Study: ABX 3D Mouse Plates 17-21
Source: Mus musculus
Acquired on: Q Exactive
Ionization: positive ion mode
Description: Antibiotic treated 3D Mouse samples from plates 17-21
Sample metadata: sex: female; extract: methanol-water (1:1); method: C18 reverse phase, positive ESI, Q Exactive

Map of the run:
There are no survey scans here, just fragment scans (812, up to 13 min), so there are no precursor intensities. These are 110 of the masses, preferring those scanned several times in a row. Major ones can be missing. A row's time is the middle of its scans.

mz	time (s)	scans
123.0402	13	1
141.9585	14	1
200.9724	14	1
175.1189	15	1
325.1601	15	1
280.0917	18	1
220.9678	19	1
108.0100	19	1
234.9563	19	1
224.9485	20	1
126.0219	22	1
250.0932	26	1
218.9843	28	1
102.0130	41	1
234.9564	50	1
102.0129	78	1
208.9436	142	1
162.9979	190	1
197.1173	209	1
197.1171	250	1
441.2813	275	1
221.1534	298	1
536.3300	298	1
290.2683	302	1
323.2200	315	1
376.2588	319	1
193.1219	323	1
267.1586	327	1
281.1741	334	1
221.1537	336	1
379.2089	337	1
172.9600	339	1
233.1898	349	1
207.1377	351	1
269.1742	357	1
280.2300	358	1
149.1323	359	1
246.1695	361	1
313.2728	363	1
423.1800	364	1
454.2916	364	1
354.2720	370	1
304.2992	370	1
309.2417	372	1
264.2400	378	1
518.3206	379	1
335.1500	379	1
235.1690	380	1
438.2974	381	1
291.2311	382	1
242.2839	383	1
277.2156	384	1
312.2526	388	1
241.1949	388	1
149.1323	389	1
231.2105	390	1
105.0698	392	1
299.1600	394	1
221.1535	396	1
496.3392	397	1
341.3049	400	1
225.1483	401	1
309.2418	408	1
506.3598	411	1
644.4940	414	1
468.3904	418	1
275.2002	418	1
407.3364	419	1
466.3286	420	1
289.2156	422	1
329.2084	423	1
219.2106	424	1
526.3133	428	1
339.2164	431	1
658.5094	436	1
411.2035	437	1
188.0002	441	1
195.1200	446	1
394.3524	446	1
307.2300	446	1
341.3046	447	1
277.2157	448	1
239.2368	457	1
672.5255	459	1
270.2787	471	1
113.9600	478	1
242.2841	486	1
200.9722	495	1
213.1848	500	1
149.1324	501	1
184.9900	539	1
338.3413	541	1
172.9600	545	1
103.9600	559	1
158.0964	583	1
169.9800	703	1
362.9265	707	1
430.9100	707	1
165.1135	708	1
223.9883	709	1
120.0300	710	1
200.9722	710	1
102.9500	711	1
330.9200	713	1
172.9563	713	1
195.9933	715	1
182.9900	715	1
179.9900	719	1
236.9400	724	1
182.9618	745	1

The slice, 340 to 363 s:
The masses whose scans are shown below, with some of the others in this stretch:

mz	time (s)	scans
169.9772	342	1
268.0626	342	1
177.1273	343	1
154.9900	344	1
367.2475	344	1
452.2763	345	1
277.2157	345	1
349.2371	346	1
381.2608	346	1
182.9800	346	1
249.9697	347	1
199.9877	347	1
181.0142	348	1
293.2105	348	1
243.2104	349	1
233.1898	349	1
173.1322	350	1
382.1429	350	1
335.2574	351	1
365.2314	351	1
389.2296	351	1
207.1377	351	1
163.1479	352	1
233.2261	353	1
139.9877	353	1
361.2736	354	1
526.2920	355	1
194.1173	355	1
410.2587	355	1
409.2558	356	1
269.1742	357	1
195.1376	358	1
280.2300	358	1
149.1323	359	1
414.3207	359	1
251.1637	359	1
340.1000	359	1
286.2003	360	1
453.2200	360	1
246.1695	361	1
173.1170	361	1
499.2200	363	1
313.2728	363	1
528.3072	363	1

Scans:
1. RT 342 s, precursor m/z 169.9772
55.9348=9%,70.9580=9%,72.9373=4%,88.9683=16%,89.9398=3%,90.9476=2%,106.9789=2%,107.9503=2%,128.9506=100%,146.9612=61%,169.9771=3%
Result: Reads as inorganic or metal-containing ion.

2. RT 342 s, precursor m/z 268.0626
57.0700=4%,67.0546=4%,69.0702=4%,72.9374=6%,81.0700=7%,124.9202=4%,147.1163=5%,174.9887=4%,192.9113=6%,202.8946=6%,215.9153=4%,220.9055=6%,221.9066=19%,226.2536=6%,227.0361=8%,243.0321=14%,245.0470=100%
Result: Small ions: 81.0700 C6H9+. Formula: undetermined. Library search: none.

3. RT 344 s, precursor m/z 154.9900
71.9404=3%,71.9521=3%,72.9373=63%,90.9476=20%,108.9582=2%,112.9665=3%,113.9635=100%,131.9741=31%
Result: Reads as inorganic or metal-containing ion.

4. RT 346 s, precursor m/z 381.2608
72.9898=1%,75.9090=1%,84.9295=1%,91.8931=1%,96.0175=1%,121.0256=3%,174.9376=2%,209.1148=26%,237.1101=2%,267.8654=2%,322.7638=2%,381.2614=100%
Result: Ion formula probably C20H38NaO5+. This scan alone may not settle the call.
Peak formulas, by exact mass:
m/z 121.0256 C5H6NaO2+
m/z 209.1148 C10H18NaO3+ (C10H20O2 lost)
m/z 237.1101 C11H18NaO4+ (C9H20O lost)
m/z 381.2614 C20H38NaO5+ precursor

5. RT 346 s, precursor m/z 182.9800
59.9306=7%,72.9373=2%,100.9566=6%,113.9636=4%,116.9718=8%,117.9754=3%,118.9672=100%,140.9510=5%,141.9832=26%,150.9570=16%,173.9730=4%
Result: Reads as inorganic or metal-containing ion.

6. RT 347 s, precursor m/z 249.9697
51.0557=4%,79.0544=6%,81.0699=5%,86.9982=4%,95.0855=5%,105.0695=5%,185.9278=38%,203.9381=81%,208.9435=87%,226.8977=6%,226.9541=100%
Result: Reads as inorganic or metal-containing ion.

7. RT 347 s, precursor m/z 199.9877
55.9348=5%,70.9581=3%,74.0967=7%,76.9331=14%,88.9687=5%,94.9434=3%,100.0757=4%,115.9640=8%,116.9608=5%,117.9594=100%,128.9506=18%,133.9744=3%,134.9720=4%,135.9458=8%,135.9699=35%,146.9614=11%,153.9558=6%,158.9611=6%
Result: Reads as inorganic or metal-containing ion.

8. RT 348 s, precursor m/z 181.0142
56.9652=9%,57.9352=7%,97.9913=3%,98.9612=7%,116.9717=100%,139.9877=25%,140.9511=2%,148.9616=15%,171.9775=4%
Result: Reads as inorganic or metal-containing ion.

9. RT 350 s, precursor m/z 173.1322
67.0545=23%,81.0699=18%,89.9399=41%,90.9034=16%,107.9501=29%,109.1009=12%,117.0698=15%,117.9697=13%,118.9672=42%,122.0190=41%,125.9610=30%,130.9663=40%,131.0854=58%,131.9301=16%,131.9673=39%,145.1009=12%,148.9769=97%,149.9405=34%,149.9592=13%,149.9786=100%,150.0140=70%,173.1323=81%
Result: The ion is C13H17+. This scan alone may not settle the call. Some main peaks are unassigned, so the spectrum may be mixed.

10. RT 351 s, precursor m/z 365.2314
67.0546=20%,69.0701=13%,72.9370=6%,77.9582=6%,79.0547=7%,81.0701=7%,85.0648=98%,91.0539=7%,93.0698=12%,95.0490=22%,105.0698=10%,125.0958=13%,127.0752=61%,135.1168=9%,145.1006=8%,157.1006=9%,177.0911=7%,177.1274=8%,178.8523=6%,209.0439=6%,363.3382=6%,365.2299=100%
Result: Ion formula probably C21H33O5+. This scan alone may not settle the call.
Peak formulas, by exact mass:
m/z 67.0546 C5H7+
m/z 69.0701 C5H9+
m/z 79.0547 C6H7+
m/z 81.0701 C6H9+
m/z 85.0648 C5H9O+
m/z 91.0539 C7H7+
m/z 93.0698 C7H9+
m/z 95.0490 C6H7O+
m/z 105.0698 C8H9+
m/z 125.0958 C8H13O+
m/z 127.0752 C7H11O2+
m/z 135.1168 C10H15+
m/z 145.1006 C11H13+
m/z 157.1006 C12H13+
m/z 177.0911 C11H13O2+ (C10H20O3 lost)
m/z 177.1274 C12H17O+ (C9H16O4 lost)
m/z 209.0439 C10H9O5+ (C11H24 lost)
m/z 365.2299 C21H33O5+ precursor

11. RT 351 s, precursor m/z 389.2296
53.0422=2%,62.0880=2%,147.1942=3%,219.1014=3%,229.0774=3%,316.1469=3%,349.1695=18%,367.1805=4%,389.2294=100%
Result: The ion is C21H34NaO5+. This scan alone may not settle the call.

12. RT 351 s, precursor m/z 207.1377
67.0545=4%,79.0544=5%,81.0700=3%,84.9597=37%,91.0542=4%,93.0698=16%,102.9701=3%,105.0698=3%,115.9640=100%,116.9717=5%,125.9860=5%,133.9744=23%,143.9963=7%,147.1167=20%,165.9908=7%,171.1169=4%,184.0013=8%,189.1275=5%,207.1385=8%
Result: Ion formula probably C13H19O2+. Some main peaks are unassigned, so the spectrum may be mixed.

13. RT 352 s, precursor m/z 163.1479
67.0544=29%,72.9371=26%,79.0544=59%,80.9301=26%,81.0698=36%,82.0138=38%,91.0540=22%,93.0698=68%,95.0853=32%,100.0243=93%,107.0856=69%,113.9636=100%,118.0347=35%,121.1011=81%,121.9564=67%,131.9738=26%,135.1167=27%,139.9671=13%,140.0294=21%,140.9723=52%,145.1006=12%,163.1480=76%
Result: The ion is C12H19+.

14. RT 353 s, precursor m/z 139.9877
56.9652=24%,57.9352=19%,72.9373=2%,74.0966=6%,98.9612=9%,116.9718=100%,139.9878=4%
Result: Reads as inorganic or metal-containing ion.

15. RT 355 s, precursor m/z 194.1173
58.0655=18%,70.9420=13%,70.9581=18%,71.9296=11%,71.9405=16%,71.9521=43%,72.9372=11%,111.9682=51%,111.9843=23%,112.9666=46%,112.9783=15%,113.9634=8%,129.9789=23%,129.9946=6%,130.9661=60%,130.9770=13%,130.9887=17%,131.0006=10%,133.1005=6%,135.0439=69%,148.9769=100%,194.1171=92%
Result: The ion is C11H16NO2+. Some main peaks are unassigned, so the spectrum may be mixed.

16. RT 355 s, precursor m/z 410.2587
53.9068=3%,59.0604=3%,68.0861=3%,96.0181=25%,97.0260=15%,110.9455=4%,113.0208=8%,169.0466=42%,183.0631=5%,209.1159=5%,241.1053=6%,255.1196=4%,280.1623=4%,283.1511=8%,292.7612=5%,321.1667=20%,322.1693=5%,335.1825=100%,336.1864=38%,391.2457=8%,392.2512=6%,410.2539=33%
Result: Ion formula probably C21H38NaO6+. The selected precursor is its M+1 isotope peak.

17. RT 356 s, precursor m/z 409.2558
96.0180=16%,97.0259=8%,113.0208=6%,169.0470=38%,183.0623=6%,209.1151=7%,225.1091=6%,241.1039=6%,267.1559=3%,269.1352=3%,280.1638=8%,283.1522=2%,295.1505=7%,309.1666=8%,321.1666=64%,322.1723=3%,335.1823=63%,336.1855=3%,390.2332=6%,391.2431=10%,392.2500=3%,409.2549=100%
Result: Ion formula probably C21H38NaO6+. This scan alone may not settle the call.
Peak formulas, by exact mass:
m/z 97.0259 C3H6NaO2+
m/z 113.0208 C3H6NaO3+
m/z 169.0470 C6H10NaO4+
m/z 183.0623 C7H12NaO4+
m/z 209.1151 C10H18NaO3+
m/z 225.1091 C10H18NaO4+ (C11H20O2 lost)
m/z 241.1039 C10H18NaO5+ (C11H20O lost)
m/z 267.1559 C13H24NaO4+ (C8H14O2 lost)
m/z 269.1352 C12H22NaO5+ (C9H16O lost)
m/z 295.1505 C14H24NaO5+ (C7H14O lost)
m/z 309.1666 C15H26NaO5+ (C6H12O lost)
m/z 321.1666 C16H26NaO5+ (C5H12O lost)
m/z 335.1823 C17H28NaO5+ (C4H10O lost)
m/z 409.2549 C21H38NaO6+ precursor

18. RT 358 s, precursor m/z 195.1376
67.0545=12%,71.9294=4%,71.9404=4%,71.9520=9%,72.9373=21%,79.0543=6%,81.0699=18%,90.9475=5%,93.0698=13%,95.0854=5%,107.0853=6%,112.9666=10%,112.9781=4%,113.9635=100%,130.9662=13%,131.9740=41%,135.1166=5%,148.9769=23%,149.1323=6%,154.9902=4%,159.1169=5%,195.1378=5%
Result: C12H19O2+; most likely C12H18O2 as [M+H]+. No structure assigned. Some main peaks are unassigned, so the spectrum may be mixed.

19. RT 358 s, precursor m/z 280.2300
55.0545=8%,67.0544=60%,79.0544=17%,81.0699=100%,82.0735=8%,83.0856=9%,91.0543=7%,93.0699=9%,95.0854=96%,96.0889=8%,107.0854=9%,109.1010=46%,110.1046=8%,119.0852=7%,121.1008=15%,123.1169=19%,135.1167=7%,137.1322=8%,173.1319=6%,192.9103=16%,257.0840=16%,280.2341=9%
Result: Small ions: 79.0544 C6H7+, 67.0544 C5H7+, 55.0545 C4H7+. Formula: undetermined. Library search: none.

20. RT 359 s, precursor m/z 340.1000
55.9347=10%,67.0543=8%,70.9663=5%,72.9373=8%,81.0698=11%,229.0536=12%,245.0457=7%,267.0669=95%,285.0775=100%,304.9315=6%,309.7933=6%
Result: Small ions: 81.0698 C6H9+, 67.0543 C5H7+. Formula: undetermined. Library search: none.

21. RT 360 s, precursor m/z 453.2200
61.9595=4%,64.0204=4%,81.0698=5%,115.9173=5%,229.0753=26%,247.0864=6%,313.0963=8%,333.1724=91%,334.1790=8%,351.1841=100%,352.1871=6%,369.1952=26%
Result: Ranked ion formulas (unconfirmed): C26H33N2O3S+, score 0.75. Top candidate: [M+H]+ of C26H32N2O3S. Under C26H33N2O3S+: fragment formulas: 369.1952 C25H25N2O+, 351.1841 C25H23N2+, 334.1790 C22H24NO2+, 247.0864 C16H11N2O+, 229.0753 C16H9N2+, 81.0698 C6H9+. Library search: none.

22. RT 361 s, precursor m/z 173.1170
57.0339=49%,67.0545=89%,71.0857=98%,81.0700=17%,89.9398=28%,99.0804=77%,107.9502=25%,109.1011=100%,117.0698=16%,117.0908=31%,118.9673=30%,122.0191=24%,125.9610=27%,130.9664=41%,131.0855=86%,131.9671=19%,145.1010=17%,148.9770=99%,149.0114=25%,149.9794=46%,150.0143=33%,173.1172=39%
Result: C9H17O3+; most likely C9H16O3 as [M+H]+. No structure assigned.

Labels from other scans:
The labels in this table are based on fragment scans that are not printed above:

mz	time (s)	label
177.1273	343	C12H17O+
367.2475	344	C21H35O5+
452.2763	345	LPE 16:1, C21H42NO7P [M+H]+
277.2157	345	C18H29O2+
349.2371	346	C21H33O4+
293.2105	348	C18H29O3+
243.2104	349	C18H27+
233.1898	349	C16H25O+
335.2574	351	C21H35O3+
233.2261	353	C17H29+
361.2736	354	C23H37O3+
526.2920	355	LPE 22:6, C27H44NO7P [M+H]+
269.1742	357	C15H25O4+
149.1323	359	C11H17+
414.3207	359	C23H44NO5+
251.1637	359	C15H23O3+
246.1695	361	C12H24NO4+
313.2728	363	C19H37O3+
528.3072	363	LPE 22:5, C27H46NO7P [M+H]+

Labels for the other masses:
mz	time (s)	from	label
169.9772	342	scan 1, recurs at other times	probably an inorganic or metal-containing ion (perhaps background, or a peak's tail)
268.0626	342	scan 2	no label
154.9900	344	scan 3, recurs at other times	probably an inorganic or metal-containing ion (perhaps background, or a peak's tail)
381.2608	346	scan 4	tentatively C20H38NaO5+
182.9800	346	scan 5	probably an inorganic or metal-containing ion
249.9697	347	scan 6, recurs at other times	probably an inorganic or metal-containing ion (perhaps background, or a peak's tail)
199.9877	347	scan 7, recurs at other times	probably an inorganic or metal-containing ion (perhaps background, or a peak's tail)
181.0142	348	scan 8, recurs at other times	probably an inorganic or metal-containing ion (perhaps background, or a peak's tail)
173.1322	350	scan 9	probably C13H17+ (the spectrum may be mixed)
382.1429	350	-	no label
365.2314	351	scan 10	tentatively C21H33O5+
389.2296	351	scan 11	probably C21H34NaO5+
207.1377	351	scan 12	tentatively C13H19O2+ (the spectrum may be mixed)
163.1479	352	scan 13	probably C12H19+
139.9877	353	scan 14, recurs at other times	probably an inorganic or metal-containing ion (perhaps background, or a peak's tail)
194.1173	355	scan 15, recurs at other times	probably C11H16NO2+ (the spectrum may be mixed) (perhaps background, or a peak's tail)
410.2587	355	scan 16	perhaps an isotope peak of C21H38NaO6+
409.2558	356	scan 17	tentatively C21H38NaO6+
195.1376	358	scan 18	probably C12H18O2 [M+H]+ (the spectrum may be mixed)
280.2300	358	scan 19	no label
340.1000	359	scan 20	no label
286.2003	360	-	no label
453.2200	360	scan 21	no label
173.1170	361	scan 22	probably C9H16O3 [M+H]+
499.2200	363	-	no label